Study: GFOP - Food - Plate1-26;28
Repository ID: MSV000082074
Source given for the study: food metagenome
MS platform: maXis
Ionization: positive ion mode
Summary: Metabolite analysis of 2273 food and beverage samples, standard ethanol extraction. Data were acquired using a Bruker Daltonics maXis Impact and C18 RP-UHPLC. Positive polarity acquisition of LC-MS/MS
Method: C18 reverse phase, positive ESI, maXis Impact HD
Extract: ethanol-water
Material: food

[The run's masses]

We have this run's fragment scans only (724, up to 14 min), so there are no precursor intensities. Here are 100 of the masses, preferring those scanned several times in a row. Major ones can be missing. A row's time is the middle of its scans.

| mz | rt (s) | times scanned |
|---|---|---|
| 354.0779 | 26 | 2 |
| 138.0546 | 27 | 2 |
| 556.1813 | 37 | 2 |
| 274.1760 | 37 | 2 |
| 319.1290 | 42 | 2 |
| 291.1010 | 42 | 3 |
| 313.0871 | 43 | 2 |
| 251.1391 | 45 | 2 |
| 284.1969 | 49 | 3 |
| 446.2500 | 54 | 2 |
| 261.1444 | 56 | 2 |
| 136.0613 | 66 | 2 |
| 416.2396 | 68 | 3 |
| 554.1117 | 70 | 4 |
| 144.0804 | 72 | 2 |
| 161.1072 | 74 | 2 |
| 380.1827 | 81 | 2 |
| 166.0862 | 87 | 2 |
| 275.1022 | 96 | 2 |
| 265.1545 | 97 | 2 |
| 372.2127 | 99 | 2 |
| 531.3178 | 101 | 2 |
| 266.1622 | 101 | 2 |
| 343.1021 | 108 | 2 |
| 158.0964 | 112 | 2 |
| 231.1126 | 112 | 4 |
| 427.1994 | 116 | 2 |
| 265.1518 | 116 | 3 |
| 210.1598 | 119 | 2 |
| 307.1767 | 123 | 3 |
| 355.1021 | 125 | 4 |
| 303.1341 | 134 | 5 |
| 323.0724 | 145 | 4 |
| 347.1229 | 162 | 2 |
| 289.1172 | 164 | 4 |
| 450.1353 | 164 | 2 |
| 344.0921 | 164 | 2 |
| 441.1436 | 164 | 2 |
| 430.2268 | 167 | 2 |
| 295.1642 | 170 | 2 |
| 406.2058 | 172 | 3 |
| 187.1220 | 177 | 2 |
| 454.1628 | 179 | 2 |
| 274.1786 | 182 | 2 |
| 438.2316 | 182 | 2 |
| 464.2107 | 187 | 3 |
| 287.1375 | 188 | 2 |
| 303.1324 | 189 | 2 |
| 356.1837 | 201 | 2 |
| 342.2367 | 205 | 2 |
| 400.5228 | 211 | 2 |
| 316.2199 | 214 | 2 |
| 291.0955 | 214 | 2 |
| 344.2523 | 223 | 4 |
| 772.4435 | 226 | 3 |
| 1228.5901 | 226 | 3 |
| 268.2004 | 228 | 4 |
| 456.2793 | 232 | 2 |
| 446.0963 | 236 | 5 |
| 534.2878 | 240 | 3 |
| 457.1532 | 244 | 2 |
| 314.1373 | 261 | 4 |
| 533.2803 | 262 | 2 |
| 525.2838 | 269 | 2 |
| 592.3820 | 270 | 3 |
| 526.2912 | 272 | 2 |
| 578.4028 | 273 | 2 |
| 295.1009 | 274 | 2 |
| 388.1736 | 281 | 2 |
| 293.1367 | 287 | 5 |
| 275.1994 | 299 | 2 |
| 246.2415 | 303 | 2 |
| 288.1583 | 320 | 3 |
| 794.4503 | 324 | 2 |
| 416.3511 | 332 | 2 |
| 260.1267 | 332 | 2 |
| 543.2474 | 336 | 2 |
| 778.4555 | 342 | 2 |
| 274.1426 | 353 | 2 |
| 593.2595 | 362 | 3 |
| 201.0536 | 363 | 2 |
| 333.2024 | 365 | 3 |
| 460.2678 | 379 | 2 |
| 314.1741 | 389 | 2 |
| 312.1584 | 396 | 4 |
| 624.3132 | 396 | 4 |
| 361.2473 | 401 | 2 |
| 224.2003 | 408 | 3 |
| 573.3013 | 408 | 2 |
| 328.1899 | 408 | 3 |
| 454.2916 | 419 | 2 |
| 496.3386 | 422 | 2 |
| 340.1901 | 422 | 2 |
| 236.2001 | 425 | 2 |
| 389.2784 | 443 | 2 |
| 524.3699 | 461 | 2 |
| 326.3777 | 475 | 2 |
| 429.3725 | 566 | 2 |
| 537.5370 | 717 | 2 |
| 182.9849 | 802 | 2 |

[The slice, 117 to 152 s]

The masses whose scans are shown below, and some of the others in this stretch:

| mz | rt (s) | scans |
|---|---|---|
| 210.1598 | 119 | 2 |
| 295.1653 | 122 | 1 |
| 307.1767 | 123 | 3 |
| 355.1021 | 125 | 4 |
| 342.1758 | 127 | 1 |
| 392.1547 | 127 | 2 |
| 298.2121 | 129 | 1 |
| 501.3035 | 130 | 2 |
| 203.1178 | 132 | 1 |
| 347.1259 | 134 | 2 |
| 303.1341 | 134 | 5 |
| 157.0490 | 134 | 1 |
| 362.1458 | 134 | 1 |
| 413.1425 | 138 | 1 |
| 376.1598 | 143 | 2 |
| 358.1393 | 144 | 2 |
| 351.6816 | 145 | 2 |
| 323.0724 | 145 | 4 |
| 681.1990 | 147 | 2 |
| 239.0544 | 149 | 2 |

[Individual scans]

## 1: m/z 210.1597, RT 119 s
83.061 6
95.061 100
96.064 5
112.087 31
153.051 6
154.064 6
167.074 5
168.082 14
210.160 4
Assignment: C11H20N3O+; most likely C11H19N3O as [M+H]+. No structure assigned.
Annotated peaks:
  210.160 = precursor
  112.087 = C5H10N3+ (loss of C6H10O)
  95.061 = C5H7N2+
  83.061 = C4H7N2+

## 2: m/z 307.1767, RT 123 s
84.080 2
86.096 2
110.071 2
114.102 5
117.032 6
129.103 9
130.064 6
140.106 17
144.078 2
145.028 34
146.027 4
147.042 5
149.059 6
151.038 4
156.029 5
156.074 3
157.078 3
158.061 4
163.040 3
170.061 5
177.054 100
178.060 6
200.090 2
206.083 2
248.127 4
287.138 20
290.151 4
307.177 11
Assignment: [M+H]+ of C15H22N4O3; best candidate, uncertain: Feruloyl agmatine, COc1cc(C=CC(=O)NCCCCNC(=N)N)ccc1O.
Ranked candidates for C15H22N4O3 [M+H]+:
  Feruloyl agmatine, COc1cc(C=CC(=O)NCCCCNC(=N)N)ccc1O (0.57)
  something else (0.43)
Annotated peaks:
  307.177 = precursor
  177.054 = C10H9O3+
  151.038 = C8H7O3+
  149.059 = C9H9O2+
  145.028 = C9H5O2+
  140.106 = C8H14NO+
  130.064 = C9H8N+
  129.103 = C6H13N2O+
  117.032 = C8H5O+
  114.102 = C5H12N3+

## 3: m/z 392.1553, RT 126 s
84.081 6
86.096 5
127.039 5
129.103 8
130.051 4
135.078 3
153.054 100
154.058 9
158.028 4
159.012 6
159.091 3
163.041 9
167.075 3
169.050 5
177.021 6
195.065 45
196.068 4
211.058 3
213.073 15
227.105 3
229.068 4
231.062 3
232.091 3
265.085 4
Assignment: C16H26NO10+; most likely C16H22O10 as [M+NH4]+. No structure assigned.
Annotated peaks:
  229.068 = C10H13O6+
  213.073 = C10H13O5+
  195.065 = C10H11O4+
  153.054 = C8H9O3+
  127.039 = C6H7O3+

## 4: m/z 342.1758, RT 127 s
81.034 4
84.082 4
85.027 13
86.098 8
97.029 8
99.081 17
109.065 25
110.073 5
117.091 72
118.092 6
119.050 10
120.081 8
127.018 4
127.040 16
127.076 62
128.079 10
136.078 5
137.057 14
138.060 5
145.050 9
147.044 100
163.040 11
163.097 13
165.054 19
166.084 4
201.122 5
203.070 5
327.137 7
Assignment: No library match. No formula scored well. Small ions: 127.076 C7H11O2+, 120.081 C8H10N+, 109.065 C7H9O+, 97.029 C5H5O2+.

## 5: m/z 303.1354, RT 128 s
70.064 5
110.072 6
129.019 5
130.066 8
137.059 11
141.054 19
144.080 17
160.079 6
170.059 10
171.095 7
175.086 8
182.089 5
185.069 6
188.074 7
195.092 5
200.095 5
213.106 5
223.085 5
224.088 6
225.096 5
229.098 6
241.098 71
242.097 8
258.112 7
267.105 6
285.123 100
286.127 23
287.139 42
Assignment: C16H19N2O4+; most likely C16H18N2O4 as [M+H]+. No structure assigned. This scan alone may not settle the call.
Ranked candidates for C16H18N2O4 [M+H]+:
  Aspergillspin B, OCC(O)C(O)CC(O)c1nccc2c1[nH]c1ccccc12 (0.44)
  something else (0.56)
Annotated peaks:
  285.123 = C16H17N2O3+ (loss of H2O)
  258.112 = C15H16NO3+ (loss of CH3NO)
  241.098 = C14H13N2O2+ (loss of C2H6O2)
  223.085 = C14H11N2O+
  195.092 = C13H11N2+
  185.069 = C11H9N2O+
  175.086 = C10H11N2O+
  170.059 = C11H8NO+
  144.080 = C10H10N+
  141.054 = C7H9O3+
  137.059 = C8H9O2+
  130.066 = C9H8N+
  129.019 = C5H5O4+
  70.064 = C4H8N+

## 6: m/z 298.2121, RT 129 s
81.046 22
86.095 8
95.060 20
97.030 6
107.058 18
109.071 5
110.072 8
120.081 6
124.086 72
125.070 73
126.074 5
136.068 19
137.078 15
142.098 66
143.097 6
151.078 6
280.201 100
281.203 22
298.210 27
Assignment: C15H28N3O3+; most likely C15H27N3O3 as [M+H]+. No structure assigned.
Annotated peaks:
  298.210 = precursor
  280.201 = C15H26N3O2+ (loss of H2O)
  142.098 = C6H12N3O+
  125.070 = C6H9N2O+
  124.086 = C6H10N3+
  120.081 = C8H10N+
  110.072 = C5H8N3+
  95.060 = C5H7N2+
  86.095 = C5H12N+

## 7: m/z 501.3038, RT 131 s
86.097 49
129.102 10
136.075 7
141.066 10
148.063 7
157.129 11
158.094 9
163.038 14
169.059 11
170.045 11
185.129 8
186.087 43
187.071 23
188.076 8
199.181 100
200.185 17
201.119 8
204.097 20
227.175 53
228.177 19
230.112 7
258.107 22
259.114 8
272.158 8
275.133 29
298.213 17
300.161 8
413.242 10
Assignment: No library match. No formula scored well. Small ions: 86.097 C5H12N+. Possible markers: 86.097 (leucine or isoleucine immonium).

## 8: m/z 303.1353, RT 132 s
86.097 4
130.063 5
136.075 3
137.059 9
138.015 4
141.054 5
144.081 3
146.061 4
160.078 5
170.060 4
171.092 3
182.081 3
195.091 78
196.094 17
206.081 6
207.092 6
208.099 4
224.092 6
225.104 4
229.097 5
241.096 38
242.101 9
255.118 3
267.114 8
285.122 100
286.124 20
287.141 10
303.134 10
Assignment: [M+H]+ of C16H18N2O4; best candidate, uncertain: Aspergillspin B, OCC(O)C(O)CC(O)c1nccc2c1[nH]c1ccccc12.
Ranked candidates for C16H18N2O4 [M+H]+:
  Aspergillspin B, OCC(O)C(O)CC(O)c1nccc2c1[nH]c1ccccc12 (0.58)
  something else (0.42)
Annotated peaks:
  303.134 = precursor
  285.122 = C16H17N2O3+ (loss of H2O)
  241.096 = C14H13N2O2+ (loss of C2H6O2)
  229.097 = C13H13N2O2+ (loss of C3H6O2)
  224.092 = C11H14NO4+ (loss of C5H5N)
  207.092 = C14H11N2+
  206.081 = C11H12NO3+ (loss of C5H7NO)
  195.091 = C13H11N2+
  170.060 = C11H8NO+
  141.054 = C7H9O3+
  137.059 = C8H9O2+

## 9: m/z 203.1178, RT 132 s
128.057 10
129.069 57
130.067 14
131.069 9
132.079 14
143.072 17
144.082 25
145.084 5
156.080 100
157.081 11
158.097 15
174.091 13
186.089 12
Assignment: C12H15N2O+; most likely C12H14N2O as [M+H]+. No structure assigned.
Ranked candidates for C12H14N2O [M+H]+:
  2,3,4,9-tetrahydro-1H-pyrido[3,4-b]indol-1-ylmethanol, OCC1NCCc2c1[nH]c1ccccc21 (0.11)
  something else (0.89)
Annotated peaks:
  186.089 = C12H12NO+ (loss of NH3)
  174.091 = C11H12NO+ (loss of CH3N)
  158.097 = C11H12N+ (loss of CH3NO)
  156.080 = C11H10N+ (loss of CH5NO)
  132.079 = C9H10N+ (loss of C3H5NO)
  129.069 = C10H9+ (loss of C2H6N2O)

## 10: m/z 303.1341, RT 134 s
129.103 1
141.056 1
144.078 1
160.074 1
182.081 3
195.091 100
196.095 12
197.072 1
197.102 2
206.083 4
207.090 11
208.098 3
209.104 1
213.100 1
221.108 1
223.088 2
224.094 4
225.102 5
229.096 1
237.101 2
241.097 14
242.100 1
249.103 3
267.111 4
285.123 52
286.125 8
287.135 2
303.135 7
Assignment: [M+H]+ of C16H18N2O4; best candidate, uncertain: Aspergillspin B, OCC(O)C(O)CC(O)c1nccc2c1[nH]c1ccccc12.
Ranked candidates for C16H18N2O4 [M+H]+:
  Aspergillspin B, OCC(O)C(O)CC(O)c1nccc2c1[nH]c1ccccc12 (0.62)
  something else (0.38)
Annotated peaks:
  303.135 = precursor
  285.123 = C16H17N2O3+ (loss of H2O)
  267.111 = C16H15N2O2+ (loss of 2 H2O)
  241.097 = C14H13N2O2+ (loss of C2H6O2)
  225.102 = C14H13N2O+ (loss of C2H6O3)
  207.090 = C14H11N2+
  195.091 = C13H11N2+

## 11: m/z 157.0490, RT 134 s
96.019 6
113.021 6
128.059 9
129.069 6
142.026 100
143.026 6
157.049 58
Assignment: C7H9O4+; most likely C7H8O4 as [M+H]+. No structure assigned.
Ranked candidates for C7H8O4 [M+H]+:
  2,3-dimethoxypyran-4-one, COc1occc(=O)c1OC (0.16)
  5-hydroxy-3-methoxy-2-methylpyran-4-one, COc1c(C)occ(O)c1=O (in silico) (0.04)
  something else (0.80)

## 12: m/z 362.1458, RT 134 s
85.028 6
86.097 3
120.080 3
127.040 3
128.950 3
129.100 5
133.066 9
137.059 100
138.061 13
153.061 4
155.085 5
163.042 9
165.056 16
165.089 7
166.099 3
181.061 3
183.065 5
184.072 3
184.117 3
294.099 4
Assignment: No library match. No formula scored well. Small ions: 155.085 C12H11+, 85.028 C4H5O2+.

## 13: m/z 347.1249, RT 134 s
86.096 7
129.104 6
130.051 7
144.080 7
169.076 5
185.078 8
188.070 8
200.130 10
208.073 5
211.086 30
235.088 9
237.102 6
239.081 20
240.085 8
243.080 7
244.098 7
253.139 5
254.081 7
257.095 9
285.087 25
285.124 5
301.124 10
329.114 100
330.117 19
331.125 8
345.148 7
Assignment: C17H19N2O6+; most likely C17H18N2O6 as [M+H]+. No structure assigned.
Annotated peaks:
  329.114 = C17H17N2O5+ (loss of H2O)
  285.124 = C16H17N2O3+ (loss of CH2O3)
  285.087 = C15H13N2O4+ (loss of C2H6O2)
  254.081 = C15H12NO3+ (loss of C2H7NO3)
  244.098 = C14H14NO3+
  239.081 = C14H11N2O2+
  237.102 = C15H13N2O+
  211.086 = C13H11N2O+
  188.070 = C11H10NO2+
  169.076 = C11H9N2+
  144.080 = C10H10N+
  86.096 = C5H12N+

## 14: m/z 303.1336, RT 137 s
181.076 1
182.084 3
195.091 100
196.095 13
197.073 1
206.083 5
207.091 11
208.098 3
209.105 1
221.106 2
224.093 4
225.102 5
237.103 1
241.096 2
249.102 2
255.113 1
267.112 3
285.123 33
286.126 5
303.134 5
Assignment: [M+H]+ of C16H18N2O4; best candidate, uncertain: Aspergillspin B, OCC(O)C(O)CC(O)c1nccc2c1[nH]c1ccccc12.
Ranked candidates for C16H18N2O4 [M+H]+:
  Aspergillspin B, OCC(O)C(O)CC(O)c1nccc2c1[nH]c1ccccc12 (0.63)
  something else (0.37)
Annotated peaks:
  303.134 = precursor
  285.123 = C16H17N2O3+ (loss of H2O)
  225.102 = C14H13N2O+ (loss of C2H6O3)
  207.091 = C14H11N2+
  195.091 = C13H11N2+

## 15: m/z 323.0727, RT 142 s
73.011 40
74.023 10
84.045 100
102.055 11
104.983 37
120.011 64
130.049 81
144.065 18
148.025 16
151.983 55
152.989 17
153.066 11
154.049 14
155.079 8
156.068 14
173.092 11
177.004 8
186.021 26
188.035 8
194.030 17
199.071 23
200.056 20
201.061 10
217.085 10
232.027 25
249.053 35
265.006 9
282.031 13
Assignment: [M+H]+ of C11H18N2O5S2; best candidate, uncertain: gamma-glutamyl-S-allylmercaptocysteine, C=CCSSCC(NC(=O)CCC(N)C(=O)O)C(=O)O.
Ranked candidates for C11H18N2O5S2 [M+H]+:
  gamma-glutamyl-S-allylmercaptocysteine, C=CCSSCC(NC(=O)CCC(N)C(=O)O)C(=O)O (0.68)
  something else (0.32)
Annotated peaks:
  249.053 = C8H13N2O5S+ (loss of C3H6S)
  232.027 = C8H10NO5S+ (loss of C3H9NS)
  199.071 = C8H11N2O4+
  194.030 = C6H12NO2S2+
  186.021 = C7H8NO3S+
  173.092 = C7H13N2O3+
  154.049 = C7H8NO3+
  153.066 = C7H9N2O2+
  151.983 = C3H6NO2S2+
  148.025 = C5H10NS2+
  144.065 = C6H10NO3+
  130.049 = C5H8NO3+
  120.011 = C3H6NO2S+
  104.983 = C3H5S2+
  102.055 = C4H8NO2+
  84.045 = C4H6NO+
  74.023 = C2H4NO2+
  73.011 = C3H5S+

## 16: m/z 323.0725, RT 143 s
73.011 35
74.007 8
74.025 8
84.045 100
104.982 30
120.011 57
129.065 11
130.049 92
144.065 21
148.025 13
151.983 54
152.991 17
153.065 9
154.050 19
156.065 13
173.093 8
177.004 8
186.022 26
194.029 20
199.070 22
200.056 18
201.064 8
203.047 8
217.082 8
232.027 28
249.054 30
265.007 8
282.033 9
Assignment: [M+H]+ of C11H18N2O5S2; best candidate, uncertain: gamma-glutamyl-S-allylmercaptocysteine, C=CCSSCC(NC(=O)CCC(N)C(=O)O)C(=O)O.
Ranked candidates for C11H18N2O5S2 [M+H]+:
  gamma-glutamyl-S-allylmercaptocysteine, C=CCSSCC(NC(=O)CCC(N)C(=O)O)C(=O)O (0.68)
  something else (0.32)
Annotated peaks:
  249.054 = C8H13N2O5S+ (loss of C3H6S)
  232.027 = C8H10NO5S+ (loss of C3H9NS)
  203.047 = C7H11N2O3S+
  201.064 = C11H9N2O2+
  199.070 = C8H11N2O4+
  194.029 = C6H12NO2S2+
  186.022 = C7H8NO3S+
  177.004 = C6H9O2S2+
  156.065 = C7H10NO3+
  154.050 = C7H8NO3+
  153.065 = C7H9N2O2+
  151.983 = C3H6NO2S2+
  148.025 = C5H10NS2+
  144.065 = C6H10NO3+
  130.049 = C5H8NO3+
  129.065 = C5H9N2O2+
  120.011 = C3H6NO2S+
  84.045 = C4H6NO+
  73.011 = C3H5S+

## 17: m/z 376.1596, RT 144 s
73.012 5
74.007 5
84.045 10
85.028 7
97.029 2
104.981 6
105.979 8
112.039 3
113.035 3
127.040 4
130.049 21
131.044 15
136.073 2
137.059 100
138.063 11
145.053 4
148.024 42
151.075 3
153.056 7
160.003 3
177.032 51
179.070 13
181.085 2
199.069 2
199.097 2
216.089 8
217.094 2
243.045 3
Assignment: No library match. No formula scored well. Small ions: 130.049 C5H8NO3+, 85.028 C4H5O2+, 84.045 C4H6NO+.

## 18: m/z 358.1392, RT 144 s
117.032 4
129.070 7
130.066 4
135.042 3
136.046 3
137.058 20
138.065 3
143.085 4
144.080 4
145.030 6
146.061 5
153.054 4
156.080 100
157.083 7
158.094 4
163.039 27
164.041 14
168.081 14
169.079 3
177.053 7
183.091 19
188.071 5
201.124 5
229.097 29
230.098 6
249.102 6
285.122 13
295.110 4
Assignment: Tentative composition C18H20N3O5+.
Annotated peaks:
  285.122 = C16H17N2O3+ (loss of C2H3NO2)
  249.102 = C16H13N2O+
  229.097 = C13H13N2O2+
  188.071 = C11H10NO2+
  183.091 = C12H11N2+
  177.053 = C10H9O3+
  168.081 = C12H10N+
  163.039 = C9H7O3+
  156.080 = C11H10N+
  146.061 = C9H8NO+
  144.080 = C10H10N+
  137.058 = C8H9O2+
  130.066 = C9H8N+
  129.070 = C10H9+
  117.032 = C8H5O+

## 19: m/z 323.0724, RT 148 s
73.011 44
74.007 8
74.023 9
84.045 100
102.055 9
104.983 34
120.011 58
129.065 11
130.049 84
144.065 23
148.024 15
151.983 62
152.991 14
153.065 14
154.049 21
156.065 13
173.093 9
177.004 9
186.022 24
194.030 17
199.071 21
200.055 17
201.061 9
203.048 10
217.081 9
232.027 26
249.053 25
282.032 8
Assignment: [M+H]+ of C11H18N2O5S2; best candidate, uncertain: gamma-glutamyl-S-allylmercaptocysteine, C=CCSSCC(NC(=O)CCC(N)C(=O)O)C(=O)O.
Ranked candidates for C11H18N2O5S2 [M+H]+:
  gamma-glutamyl-S-allylmercaptocysteine, C=CCSSCC(NC(=O)CCC(N)C(=O)O)C(=O)O (0.68)
  something else (0.32)
Annotated peaks:
  249.053 = C8H13N2O5S+ (loss of C3H6S)
  232.027 = C8H10NO5S+ (loss of C3H9NS)
  203.048 = C7H11N2O3S+
  199.071 = C8H11N2O4+
  194.030 = C6H12NO2S2+
  186.022 = C7H8NO3S+
  177.004 = C6H9O2S2+
  173.093 = C7H13N2O3+
  156.065 = C7H10NO3+
  154.049 = C7H8NO3+
  153.065 = C7H9N2O2+
  151.983 = C3H6NO2S2+
  144.065 = C6H10NO3+
  130.049 = C5H8NO3+
  129.065 = C5H9N2O2+
  120.011 = C3H6NO2S+
  102.055 = C4H8NO2+
  84.045 = C4H6NO+
  74.023 = C2H4NO2+
  74.007 = C2H4NS+
  73.011 = C3H5S+

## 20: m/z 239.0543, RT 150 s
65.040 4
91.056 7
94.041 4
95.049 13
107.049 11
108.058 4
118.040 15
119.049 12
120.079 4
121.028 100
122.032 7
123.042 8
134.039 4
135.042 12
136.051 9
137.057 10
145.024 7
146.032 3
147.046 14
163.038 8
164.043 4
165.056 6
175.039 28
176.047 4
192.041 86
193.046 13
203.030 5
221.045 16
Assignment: C11H11O6+; most likely C11H10O6 as [M+H]+. No structure assigned.
Annotated peaks:
  221.045 = C11H9O5+ (loss of H2O)
  175.039 = C10H7O3+ (loss of CH2O2 + H2O)
  163.038 = C9H7O3+ (loss of C2H4O3)
  135.042 = C8H7O2+
  123.042 = C7H7O2+
  121.028 = C7H5O2+
  119.049 = C8H7O+
  107.049 = C7H7O+
  95.049 = C6H7O+

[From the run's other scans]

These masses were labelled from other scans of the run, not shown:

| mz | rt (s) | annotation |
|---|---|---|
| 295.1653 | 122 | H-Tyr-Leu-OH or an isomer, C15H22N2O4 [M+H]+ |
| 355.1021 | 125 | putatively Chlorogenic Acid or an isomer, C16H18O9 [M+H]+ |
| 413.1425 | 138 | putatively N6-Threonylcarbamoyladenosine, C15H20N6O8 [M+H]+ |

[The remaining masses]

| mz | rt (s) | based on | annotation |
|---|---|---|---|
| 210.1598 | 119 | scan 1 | probably C11H19N3O [M+H]+ |
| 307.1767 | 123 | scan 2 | tentatively Feruloyl agmatine, C15H22N4O3 [M+H]+ |
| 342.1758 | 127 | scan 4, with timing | probably [M+2Na-H]+ of the molecule that gives 298.2121 (C15H27N3O3) |
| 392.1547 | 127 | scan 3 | probably C16H22O10 [M+NH4]+ |
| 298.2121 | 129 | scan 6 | probably C15H27N3O3 [M+H]+ |
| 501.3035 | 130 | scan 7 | no label |
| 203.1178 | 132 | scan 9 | probably C12H14N2O [M+H]+ |
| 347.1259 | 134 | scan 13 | probably C17H18N2O6 [M+H]+ |
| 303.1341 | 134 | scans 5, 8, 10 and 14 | tentatively Aspergillspin B, C16H18N2O4 [M+H]+ |
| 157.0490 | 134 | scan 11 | probably C7H8O4 [M+H]+ |
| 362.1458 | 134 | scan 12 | no label |
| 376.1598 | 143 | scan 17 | no label |
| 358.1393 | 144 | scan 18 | tentatively C18H20N3O5+ |
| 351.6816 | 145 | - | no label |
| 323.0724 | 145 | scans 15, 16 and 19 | tentatively gamma-glutamyl-S-allylmercaptocysteine, C11H18N2O5S2 [M+H]+ |
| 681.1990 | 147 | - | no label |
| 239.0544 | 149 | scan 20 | probably C11H10O6 [M+H]+ |

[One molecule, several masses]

- At 129 s, 2 masses probably come from one molecule, C15H27N3O3: 298.2121 [M+H]+ and 342.1758 [M+2Na-H]+.